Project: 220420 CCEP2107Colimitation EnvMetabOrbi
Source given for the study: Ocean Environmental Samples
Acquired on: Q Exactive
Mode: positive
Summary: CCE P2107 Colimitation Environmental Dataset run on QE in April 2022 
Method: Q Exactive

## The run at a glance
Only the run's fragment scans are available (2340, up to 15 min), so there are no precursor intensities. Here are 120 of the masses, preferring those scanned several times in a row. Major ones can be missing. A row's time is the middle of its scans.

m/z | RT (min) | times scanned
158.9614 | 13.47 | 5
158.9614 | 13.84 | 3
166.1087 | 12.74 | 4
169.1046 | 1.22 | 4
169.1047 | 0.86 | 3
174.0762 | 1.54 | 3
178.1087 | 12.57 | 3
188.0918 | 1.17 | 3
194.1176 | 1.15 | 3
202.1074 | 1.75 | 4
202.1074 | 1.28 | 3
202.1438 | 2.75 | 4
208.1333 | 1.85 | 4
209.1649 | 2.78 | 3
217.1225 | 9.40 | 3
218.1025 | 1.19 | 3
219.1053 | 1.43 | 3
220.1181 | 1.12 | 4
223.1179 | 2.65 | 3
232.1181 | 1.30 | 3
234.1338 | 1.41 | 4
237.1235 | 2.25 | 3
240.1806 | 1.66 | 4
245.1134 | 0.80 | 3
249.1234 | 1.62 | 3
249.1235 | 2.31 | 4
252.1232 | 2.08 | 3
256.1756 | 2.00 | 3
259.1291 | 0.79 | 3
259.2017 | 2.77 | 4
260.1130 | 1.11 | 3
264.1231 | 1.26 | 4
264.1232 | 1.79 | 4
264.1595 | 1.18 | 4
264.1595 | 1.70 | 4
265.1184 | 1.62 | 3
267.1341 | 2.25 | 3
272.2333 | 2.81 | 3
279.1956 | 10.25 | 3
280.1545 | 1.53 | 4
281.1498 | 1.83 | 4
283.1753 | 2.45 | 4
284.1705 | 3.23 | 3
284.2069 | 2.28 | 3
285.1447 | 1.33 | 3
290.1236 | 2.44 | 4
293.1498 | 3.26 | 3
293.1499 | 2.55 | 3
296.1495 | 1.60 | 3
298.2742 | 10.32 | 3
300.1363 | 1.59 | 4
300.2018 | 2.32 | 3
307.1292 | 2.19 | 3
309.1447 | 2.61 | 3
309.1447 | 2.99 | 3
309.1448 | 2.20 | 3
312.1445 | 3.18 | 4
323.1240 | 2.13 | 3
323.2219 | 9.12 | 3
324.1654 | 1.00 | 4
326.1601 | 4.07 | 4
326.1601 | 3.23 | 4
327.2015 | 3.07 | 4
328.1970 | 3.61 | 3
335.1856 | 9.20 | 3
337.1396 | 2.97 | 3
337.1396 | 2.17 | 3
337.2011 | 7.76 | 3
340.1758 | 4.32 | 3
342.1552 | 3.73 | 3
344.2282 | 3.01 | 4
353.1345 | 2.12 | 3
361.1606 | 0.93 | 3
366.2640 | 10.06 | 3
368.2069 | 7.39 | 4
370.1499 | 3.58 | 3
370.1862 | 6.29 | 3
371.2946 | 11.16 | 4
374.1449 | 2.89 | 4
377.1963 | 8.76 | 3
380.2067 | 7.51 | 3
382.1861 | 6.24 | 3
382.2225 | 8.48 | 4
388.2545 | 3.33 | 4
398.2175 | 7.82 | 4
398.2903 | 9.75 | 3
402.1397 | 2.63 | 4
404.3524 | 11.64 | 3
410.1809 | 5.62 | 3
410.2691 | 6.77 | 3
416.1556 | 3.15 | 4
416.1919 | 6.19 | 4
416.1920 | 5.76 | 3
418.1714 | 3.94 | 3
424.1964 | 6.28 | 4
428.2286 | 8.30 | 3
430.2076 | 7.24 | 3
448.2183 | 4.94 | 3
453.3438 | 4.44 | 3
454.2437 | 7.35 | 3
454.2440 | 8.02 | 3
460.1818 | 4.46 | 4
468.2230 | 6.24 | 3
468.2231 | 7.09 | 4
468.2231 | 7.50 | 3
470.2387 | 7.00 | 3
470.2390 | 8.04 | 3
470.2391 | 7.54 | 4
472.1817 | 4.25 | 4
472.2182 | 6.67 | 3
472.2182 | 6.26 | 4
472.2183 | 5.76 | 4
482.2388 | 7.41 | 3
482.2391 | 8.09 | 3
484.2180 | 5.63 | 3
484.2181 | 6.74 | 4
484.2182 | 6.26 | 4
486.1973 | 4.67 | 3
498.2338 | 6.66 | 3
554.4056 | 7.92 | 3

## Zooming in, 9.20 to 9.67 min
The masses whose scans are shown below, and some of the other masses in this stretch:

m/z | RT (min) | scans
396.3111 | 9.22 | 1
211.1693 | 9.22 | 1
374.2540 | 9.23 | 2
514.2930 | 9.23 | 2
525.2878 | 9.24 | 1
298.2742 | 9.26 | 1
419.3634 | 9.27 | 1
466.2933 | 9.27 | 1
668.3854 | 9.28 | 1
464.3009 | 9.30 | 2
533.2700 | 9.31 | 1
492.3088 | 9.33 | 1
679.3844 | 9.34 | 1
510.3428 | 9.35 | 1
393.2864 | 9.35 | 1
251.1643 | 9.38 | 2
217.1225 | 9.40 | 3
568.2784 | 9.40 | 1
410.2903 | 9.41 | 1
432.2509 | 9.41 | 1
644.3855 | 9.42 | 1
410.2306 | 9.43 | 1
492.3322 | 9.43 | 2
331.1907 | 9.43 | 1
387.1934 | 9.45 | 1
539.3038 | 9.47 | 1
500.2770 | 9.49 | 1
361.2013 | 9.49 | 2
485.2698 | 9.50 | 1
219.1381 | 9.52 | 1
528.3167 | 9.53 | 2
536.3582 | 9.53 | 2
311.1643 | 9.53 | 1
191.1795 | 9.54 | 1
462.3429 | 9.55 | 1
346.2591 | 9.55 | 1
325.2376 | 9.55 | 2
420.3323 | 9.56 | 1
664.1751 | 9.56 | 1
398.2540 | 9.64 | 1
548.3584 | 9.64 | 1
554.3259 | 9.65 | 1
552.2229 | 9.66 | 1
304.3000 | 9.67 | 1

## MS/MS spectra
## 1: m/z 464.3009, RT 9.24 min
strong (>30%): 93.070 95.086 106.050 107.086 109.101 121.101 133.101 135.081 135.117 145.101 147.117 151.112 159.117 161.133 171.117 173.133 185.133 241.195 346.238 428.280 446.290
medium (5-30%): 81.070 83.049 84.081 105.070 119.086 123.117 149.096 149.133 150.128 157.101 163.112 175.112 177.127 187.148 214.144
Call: The ion is C26H42NO6+.
Assigned peaks: 81.070 = C6H9+ | 83.049 = C5H7O+ | 84.081 = C5H10N+ | 93.070 = C7H9+ | 95.086 = C7H11+ | 105.070 = C8H9+ | 106.050 = C3H8NO3+ | 107.086 = C8H11+ | 109.101 = C8H13+ | 119.086 = C9H11+ | 121.101 = C9H13+ | 123.117 = C9H15+ | 133.101 = C10H13+ | 135.081 = C9H11O+ | 135.117 = C10H15+ | 145.101 = C11H13+ | 147.117 = C11H15+ | 149.096 = C10H13O+ | 149.133 = C11H17+ | 150.128 = C10H16N+ | 151.112 = C10H15O+ | 157.101 = C12H13+ | 159.117 = C12H15+ | 161.133 = C12H17+ | 163.112 = C11H15O+ | 171.117 = C13H15+ | 173.133 = C13H17+ | 175.112 = C12H15O+ | 177.127 = C12H17O+ | 185.133 = C14H17+ | 187.148 = C14H19+ | 214.144 = C11H20NO3+ | 241.195 = C18H25+ | 346.238 = C21H32NO3+ | 428.280 = C26H38NO4+ | 446.290 = C26H40NO5+

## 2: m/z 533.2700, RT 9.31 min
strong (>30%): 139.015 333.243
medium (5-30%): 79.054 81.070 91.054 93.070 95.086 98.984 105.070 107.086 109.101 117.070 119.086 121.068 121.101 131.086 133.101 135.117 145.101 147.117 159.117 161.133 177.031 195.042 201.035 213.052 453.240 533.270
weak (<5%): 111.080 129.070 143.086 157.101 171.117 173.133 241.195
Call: Tentative formulas, best first: C26H46O7PS+ 0.10. Low-mass fragments fit 161.133 C12H17+, 159.117 C12H15+, 147.117 C11H15+, 145.101 C11H13+, 135.117 C10H15+, 133.101 C10H13+, 131.086 C10H11+, 121.101 C9H13+, 119.086 C9H11+, 117.070 C9H9+, 109.101 C8H13+, 107.086 C8H11+, 105.070 C8H9+, 95.086 C7H11+, 93.070 C7H9+, 91.054 C7H7+, 81.070 C6H9+, 79.054 C6H7+.

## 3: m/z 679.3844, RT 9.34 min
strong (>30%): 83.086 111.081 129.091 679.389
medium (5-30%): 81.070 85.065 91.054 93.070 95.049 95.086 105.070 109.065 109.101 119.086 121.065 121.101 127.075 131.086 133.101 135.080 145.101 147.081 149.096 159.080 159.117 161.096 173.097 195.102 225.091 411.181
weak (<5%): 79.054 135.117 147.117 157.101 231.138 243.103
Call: Ion formula probably C40H55O9+.
Assigned peaks: 79.054 = C6H7+ | 81.070 = C6H9+ | 83.086 = C6H11+ | 85.065 = C5H9O+ | 91.054 = C7H7+ | 93.070 = C7H9+ | 95.049 = C6H7O+ | 95.086 = C7H11+ | 105.070 = C8H9+ | 109.065 = C7H9O+ | 109.101 = C8H13+ | 111.081 = C7H11O+ | 119.086 = C9H11+ | 121.065 = C8H9O+ | 121.101 = C9H13+ | 127.075 = C7H11O2+ | 129.091 = C7H13O2+ | 131.086 = C10H11+ | 133.101 = C10H13+ | 135.080 = C9H11O+ | 135.117 = C10H15+ | 145.101 = C11H13+ | 147.081 = C10H11O+ | 147.117 = C11H15+ | 149.096 = C10H13O+ | 157.101 = C12H13+ | 159.080 = C11H11O+ | 159.117 = C12H15+ | 161.096 = C11H13O+ | 173.097 = C12H13O+ | 195.102 = C11H15O3+ | 225.091 = C15H13O2+ | 231.138 = C15H19O2+ | 411.181 = C24H27O6+ | 679.389 = precursor

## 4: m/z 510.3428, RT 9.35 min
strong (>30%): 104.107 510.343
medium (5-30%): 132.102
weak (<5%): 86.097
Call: [M+H]+ of C28H47NO7; probably LDGCC 18:4, CCC=CCC=CCC=CCC=CCCCCC(=O)OCC(O)COC(OCC[N+](C)(C)C)C(=O)[O-] or a near isomer. Likely class: Fatty Acyls.
Assigned peaks: 104.107 = C5H14NO+ | 132.102 = C6H14NO2+ | 510.343 = precursor

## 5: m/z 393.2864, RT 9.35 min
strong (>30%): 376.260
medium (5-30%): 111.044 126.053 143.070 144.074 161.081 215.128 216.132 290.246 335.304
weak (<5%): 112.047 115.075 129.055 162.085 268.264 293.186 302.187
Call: Ion formula probably C21H37N4O3+.
Assigned peaks: 111.044 = C6H7O2+ | 115.075 = C6H11O2+ | 143.070 = C7H11O3+ | 376.260 = C21H34N3O3+
Ranked candidates for C21H33N3O3 [M+NH4]+: CC(C)(C)C(=O)Nc1cc(NC(=O)C(C)(C)C)cc(NC(=O)C(C)(C)C)c1 (0.43) | something else (0.57)

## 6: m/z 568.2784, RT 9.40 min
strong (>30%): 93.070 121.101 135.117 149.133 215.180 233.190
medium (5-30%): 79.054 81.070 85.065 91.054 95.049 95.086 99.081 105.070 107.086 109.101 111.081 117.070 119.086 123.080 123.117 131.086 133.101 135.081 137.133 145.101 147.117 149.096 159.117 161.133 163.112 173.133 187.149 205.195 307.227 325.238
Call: Tentatively the lipid SQMG 16:3 (C25H42O11S, [M+NH4]+).
Assigned peaks: 79.054 = C6H7+ | 81.070 = C6H9+ | 85.065 = C5H9O+ | 91.054 = C7H7+ | 93.070 = C7H9+ | 95.049 = C6H7O+ | 95.086 = C7H11+ | 99.081 = C6H11O+ | 105.070 = C8H9+ | 107.086 = C8H11+ | 109.101 = C8H13+ | 111.081 = C7H11O+ | 117.070 = C9H9+ | 119.086 = C9H11+ | 121.101 = C9H13+ | 123.080 = C8H11O+ | 123.117 = C9H15+ | 131.086 = C10H11+ | 133.101 = C10H13+ | 135.081 = C9H11O+ | 135.117 = C10H15+ | 137.133 = C10H17+ | 145.101 = C11H13+ | 147.117 = C11H15+ | 149.096 = C10H13O+ | 149.133 = C11H17+ | 159.117 = C12H15+ | 161.133 = C12H17+ | 163.112 = C11H15O+ | 173.133 = C13H17+ | 187.149 = C14H19+ | 205.195 = C15H25+ | 215.180 = C16H23+ | 233.190 = C16H25O+ | 307.227 = C19H31O3+ | 325.238 = C19H33O4+

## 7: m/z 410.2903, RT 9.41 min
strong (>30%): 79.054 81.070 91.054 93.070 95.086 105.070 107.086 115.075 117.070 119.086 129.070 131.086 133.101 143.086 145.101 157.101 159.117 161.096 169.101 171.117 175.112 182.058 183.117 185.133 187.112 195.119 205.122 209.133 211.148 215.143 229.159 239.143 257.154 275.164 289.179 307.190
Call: C23H40NO5+; most likely C23H36O5 as [M+NH4]+. No structure assigned. A better scan would help confirm this.
Assigned peaks: 79.054 = C6H7+ | 81.070 = C6H9+ | 91.054 = C7H7+ | 93.070 = C7H9+ | 95.086 = C7H11+ | 105.070 = C8H9+ | 107.086 = C8H11+ | 115.075 = C6H11O2+ | 117.070 = C9H9+ | 119.086 = C9H11+ | 129.070 = C10H9+ | 131.086 = C10H11+ | 133.101 = C10H13+ | 143.086 = C11H11+ | 145.101 = C11H13+ | 157.101 = C12H13+ | 159.117 = C12H15+ | 161.096 = C11H13O+ | 169.101 = C13H13+ | 171.117 = C13H15+ | 175.112 = C12H15O+ | 182.058 = C9H10O4+• | 183.117 = C14H15+ | 185.133 = C14H17+ | 187.112 = C13H15O+ | 205.122 = C13H17O2+ | 209.133 = C16H17+ | 211.148 = C16H19+ | 215.143 = C15H19O+ | 307.190 = C18H27O4+

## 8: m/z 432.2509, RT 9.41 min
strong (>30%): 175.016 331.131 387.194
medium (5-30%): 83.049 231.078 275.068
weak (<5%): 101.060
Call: Tentative formulas, best first: C21H39NO6P+ 0.50. Mass differences fit C2H7N to 387.194. Low-mass fragments fit 83.049 C5H7O+.

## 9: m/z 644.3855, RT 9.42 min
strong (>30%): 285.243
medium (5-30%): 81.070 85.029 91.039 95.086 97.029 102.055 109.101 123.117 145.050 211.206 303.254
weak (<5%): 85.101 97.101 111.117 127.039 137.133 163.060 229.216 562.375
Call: Ion formula probably C29H58NO14+.
Assigned peaks: 81.070 = C6H9+ | 85.029 = C4H5O2+ | 85.101 = C6H13+ | 91.039 = C3H7O3+ | 95.086 = C7H11+ | 97.029 = C5H5O2+ | 97.101 = C7H13+ | 109.101 = C8H13+ | 123.117 = C9H15+ | 127.039 = C6H7O3+ | 145.050 = C6H9O4+ | 163.060 = C6H11O5+ | 211.206 = C14H27O+ | 285.243 = C17H33O3+ | 303.254 = C17H35O4+

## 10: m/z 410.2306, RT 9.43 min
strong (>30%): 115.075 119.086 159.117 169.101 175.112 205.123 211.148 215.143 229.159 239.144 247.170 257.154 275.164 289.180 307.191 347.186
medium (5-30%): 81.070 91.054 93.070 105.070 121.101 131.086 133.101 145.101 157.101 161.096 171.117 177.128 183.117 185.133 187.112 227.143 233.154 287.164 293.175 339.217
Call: Tentative formulas, best first: C18H37NO7P+ 0.40. Low-mass fragments fit 171.117 C13H15+, 169.101 C13H13+, 159.117 C12H15+, 157.101 C12H13+, 145.101 C11H13+, 133.101 C10H13+, 131.086 C10H11+, 121.101 C9H13+, 119.086 C9H11+, 115.075 C6H11O2+, 105.070 C8H9+, 93.070 C7H9+, 91.054 C7H7+, 81.070 C6H9+.

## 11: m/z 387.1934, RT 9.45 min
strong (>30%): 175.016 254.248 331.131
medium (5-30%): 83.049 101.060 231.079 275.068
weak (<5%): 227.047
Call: C21H27N2O5+; most likely C21H26N2O5 as [M+H]+. No structure assigned. Much of the strong signal is not assigned to this ion.

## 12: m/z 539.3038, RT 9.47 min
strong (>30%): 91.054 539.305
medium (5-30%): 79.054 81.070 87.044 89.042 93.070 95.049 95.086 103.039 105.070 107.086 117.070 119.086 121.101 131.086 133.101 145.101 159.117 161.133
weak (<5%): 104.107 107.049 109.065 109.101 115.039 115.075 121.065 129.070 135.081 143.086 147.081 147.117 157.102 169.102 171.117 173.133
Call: Tentative formulas, best first: C29H47O7S+ 0.84. The first would be C29H46O7S as [M+H]+. If C29H47O7S+: assigned product ions: 173.133 C13H17+, 171.117 C13H15+, 169.102 C13H13+, 161.133 C12H17+, 159.117 C12H15+, 157.102 C12H13+, 147.117 C11H15+, 147.081 C10H11O+, 145.101 C11H13+, 143.086 C11H11+, 135.081 C9H11O+, 133.101 C10H13+, 131.086 C10H11+, 129.070 C10H9+, 121.101 C9H13+, 121.065 C8H9O+, 119.086 C9H11+, 117.070 C9H9+, 115.075 C6H11O2+, 115.039 C5H7O3+, 109.101 C8H13+, 109.065 C7H9O+, 107.086 C8H11+, 107.049 C7H7O+, 105.070 C8H9+, 103.039 C4H7O3+, 95.086 C7H11+, 95.049 C6H7O+, 93.070 C7H9+, 91.054 C7H7+, 89.042 C4H9S+, 87.044 C4H7O2+, 81.070 C6H9+, 79.054 C6H7+.

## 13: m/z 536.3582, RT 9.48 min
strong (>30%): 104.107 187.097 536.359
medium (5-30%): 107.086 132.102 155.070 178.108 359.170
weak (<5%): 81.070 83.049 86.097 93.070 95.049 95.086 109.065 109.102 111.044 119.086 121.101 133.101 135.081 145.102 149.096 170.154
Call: [M+H]+ of C30H49NO7; probably LDGCC 20:5, CCC=CCC=CCC=CCC=CCC=CCCCC(=O)OCC(O)COC(OCC[N+](C)(C)C)C(=O)[O-] or a near isomer.
Assigned peaks: 81.070 = C6H9+ | 86.097 = C5H12N+ | 93.070 = C7H9+ | 104.107 = C5H14NO+ | 107.086 = C8H11+ | 111.044 = C6H7O2+ | 119.086 = C9H11+ | 132.102 = C6H14NO2+ | 155.070 = C8H11O3+ | 170.154 = C10H20NO+ | 178.108 = C7H16NO4+ | 187.097 = C9H15O4+ | 536.359 = precursor
Ranked candidates for C30H49NO7 [M+H]+: LDGCC 20:5, CCC=CCC=CCC=CCC=CCC=CCCCC(=O)OCC(O)COC(OCC[N+](C)(C)C)C(=O)[O-] (0.28) | something else (0.72)

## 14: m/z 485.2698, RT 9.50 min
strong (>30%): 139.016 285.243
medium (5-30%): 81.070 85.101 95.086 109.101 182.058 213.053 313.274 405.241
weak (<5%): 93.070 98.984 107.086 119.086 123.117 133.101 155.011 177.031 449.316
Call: Low-mass fragments fit 109.101 C8H13+, 95.086 C7H11+, 85.101 C6H13+, 81.070 C6H9+.

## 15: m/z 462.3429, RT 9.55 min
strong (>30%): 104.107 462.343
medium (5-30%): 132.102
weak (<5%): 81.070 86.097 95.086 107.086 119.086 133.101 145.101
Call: Tentatively LDGCC 14:0, CCCCCCCCCCCCCC(=O)OCC(O)COC(OCC[N+](C)(C)C)C(=O)[O-] or a related isomer (C24H47NO7, [M+H]+).
Assigned peaks: 95.086 = C7H11+ | 104.107 = C5H14NO+ | 132.102 = C6H14NO2+ | 462.343 = precursor
Ranked candidates for C24H47NO7 [M+H]+: LDGCC 14:0, CCCCCCCCCCCCCC(=O)OCC(O)COC(OCC[N+](C)(C)C)C(=O)[O-] (0.43) | something else (0.57)

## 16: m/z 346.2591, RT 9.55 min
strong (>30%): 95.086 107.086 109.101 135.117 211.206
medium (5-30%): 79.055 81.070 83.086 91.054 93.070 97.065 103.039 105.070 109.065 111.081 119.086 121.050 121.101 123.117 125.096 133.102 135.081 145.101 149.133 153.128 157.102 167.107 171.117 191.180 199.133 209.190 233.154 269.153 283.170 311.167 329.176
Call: C18H36NO5+; most likely C18H32O5 as [M+NH4]+. No structure assigned.
Assigned peaks: 79.055 = C6H7+ | 81.070 = C6H9+ | 83.086 = C6H11+ | 91.054 = C7H7+ | 93.070 = C7H9+ | 95.086 = C7H11+ | 97.065 = C6H9O+ | 103.039 = C4H7O3+ | 105.070 = C8H9+ | 107.086 = C8H11+ | 109.065 = C7H9O+ | 109.101 = C8H13+ | 111.081 = C7H11O+ | 119.086 = C9H11+ | 121.050 = C4H9O4+ | 121.101 = C9H13+ | 123.117 = C9H15+ | 125.096 = C8H13O+ | 133.102 = C10H13+ | 135.081 = C9H11O+ | 135.117 = C10H15+ | 145.101 = C11H13+ | 149.133 = C11H17+ | 153.128 = C10H17O+ | 157.102 = C12H13+ | 167.107 = C10H15O2+ | 171.117 = C13H15+ | 199.133 = C11H19O3+ | 209.190 = C14H25O+ | 211.206 = C14H27O+ | 233.154 = C15H21O2+

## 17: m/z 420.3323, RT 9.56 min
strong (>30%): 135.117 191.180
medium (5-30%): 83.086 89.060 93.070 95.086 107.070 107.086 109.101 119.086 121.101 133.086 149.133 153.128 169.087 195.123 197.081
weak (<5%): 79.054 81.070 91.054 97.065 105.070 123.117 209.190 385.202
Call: C22H46NO6+; most likely C22H42O6 as [M+NH4]+. No structure assigned.
Assigned peaks: 83.086 = C6H11+ | 93.070 = C7H9+ | 95.086 = C7H11+ | 107.070 = C4H11O3+ | 107.086 = C8H11+ | 109.101 = C8H13+ | 119.086 = C9H11+ | 121.101 = C9H13+ | 135.117 = C10H15+ | 149.133 = C11H17+ | 153.128 = C10H17O+ | 169.087 = C9H13O3+ | 191.180 = C14H23+ | 195.123 = C8H19O5+ | 197.081 = C10H13O4+

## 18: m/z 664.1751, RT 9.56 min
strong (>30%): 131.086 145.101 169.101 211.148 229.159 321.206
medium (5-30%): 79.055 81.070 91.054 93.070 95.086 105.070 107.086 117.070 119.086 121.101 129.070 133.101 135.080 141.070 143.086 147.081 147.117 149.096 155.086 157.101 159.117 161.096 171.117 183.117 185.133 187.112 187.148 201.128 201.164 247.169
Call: Tentative formulas, best first: C25H35N3O16P+ 0.09. Low-mass fragments fit 171.117 C13H15+, 169.101 C13H13+, 159.117 C12H15+, 157.101 C12H13+, 155.086 C12H11+, 149.096 C10H13O+, 147.117 C11H15+, 145.101 C11H13+, 143.086 C11H11+, 141.070 C11H9+, 135.080 C9H11O+, 133.101 C10H13+, 131.086 C10H11+, 129.070 C10H9+, 121.101 C9H13+, 119.086 C9H11+, 117.070 C9H9+, 107.086 C8H11+, 105.070 C8H9+, 95.086 C7H11+, 93.070 C7H9+, 91.054 C7H7+, 81.070 C6H9+, 79.055 C6H7+.

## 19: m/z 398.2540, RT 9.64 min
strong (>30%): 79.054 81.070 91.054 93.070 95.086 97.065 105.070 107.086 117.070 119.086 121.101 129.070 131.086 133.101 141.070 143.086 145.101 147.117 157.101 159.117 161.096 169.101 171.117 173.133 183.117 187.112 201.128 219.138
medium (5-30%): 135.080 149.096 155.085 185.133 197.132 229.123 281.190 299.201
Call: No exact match. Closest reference: a known compound, CC1CCC2(C)C(CC(O)C(O)C23CO3)C1(C)CCC1=CC(=O)OC1O ([M+NH4]+ 384.2381), shifted by +14.0157 (+CH2). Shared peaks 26, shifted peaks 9. Likely C21H32O6, observed as [M+NH4]+. The scaffold is a hypothesis.
Assigned peaks: 79.054 = C6H7+ | 81.070 = C6H9+ | 91.054 = C7H7+ | 93.070 = C7H9+ | 95.086 = C7H11+ | 105.070 = C8H9+ | 107.086 = C8H11+ | 117.070 = C9H9+ | 119.086 = C9H11+ | 121.101 = C9H13+ | 131.086 = C10H11+ | 133.101 = C10H13+ | 135.080 = C9H11O+ | 143.086 = C11H11+ | 145.101 = C11H13+ | 147.117 = C11H15+ | 149.096 = C10H13O+ | 155.085 = C12H11+ | 157.101 = C12H13+ | 159.117 = C12H15+ | 161.096 = C11H13O+ | 169.101 = C13H13+ | 171.117 = C13H15+ | 173.133 = C13H17+ | 183.117 = C14H15+ | 185.133 = C14H17+ | 187.112 = C13H15O+ | 197.132 = C15H17+ | 281.190 = C20H25O+

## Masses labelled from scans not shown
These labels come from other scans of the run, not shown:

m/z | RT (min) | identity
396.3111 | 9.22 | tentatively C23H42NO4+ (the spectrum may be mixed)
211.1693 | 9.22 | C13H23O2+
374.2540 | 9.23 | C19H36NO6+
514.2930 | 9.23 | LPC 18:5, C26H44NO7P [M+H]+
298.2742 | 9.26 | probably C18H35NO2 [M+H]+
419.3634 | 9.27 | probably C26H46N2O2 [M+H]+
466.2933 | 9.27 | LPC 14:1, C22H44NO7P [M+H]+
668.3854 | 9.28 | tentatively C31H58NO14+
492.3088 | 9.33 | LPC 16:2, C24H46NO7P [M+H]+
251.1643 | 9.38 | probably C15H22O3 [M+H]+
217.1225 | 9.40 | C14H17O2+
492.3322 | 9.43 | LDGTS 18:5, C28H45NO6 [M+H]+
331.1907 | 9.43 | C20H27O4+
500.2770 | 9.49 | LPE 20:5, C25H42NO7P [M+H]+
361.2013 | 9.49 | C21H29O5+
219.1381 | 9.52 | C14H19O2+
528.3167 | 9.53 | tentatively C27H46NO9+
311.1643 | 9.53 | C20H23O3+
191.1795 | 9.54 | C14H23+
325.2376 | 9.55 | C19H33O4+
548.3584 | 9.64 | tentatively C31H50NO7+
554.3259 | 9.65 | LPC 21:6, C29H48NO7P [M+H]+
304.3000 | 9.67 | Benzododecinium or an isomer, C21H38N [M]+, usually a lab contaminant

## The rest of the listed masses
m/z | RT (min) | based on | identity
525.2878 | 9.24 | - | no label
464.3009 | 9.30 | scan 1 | C26H42NO6+
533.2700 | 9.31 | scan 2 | no label
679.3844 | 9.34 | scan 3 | tentatively C40H55O9+
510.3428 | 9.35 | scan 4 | likely LDGCC 18:4 or an isomer, C28H47NO7 [M+H]+
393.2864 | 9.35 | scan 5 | tentatively C21H37N4O3+
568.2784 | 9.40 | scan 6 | tentatively SQMG 16:3, C25H42O11S [M+NH4]+
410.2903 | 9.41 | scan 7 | probably C23H36O5 [M+NH4]+
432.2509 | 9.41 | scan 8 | no label
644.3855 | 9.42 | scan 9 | tentatively C29H58NO14+
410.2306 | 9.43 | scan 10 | no label
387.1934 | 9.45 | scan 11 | probably C21H26N2O5 [M+H]+ (the spectrum may be mixed)
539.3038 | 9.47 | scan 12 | no label
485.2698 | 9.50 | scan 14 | no label
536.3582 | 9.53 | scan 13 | likely LDGCC 20:5 or an isomer, C30H49NO7 [M+H]+
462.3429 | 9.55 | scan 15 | tentatively LDGCC 14:0 or an isomer, C24H47NO7 [M+H]+
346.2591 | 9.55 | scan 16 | probably C18H32O5 [M+NH4]+
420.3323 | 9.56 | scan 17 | probably C22H42O6 [M+NH4]+
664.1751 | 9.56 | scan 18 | no label
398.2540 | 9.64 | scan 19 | probably C21H32O6 [M+NH4]+
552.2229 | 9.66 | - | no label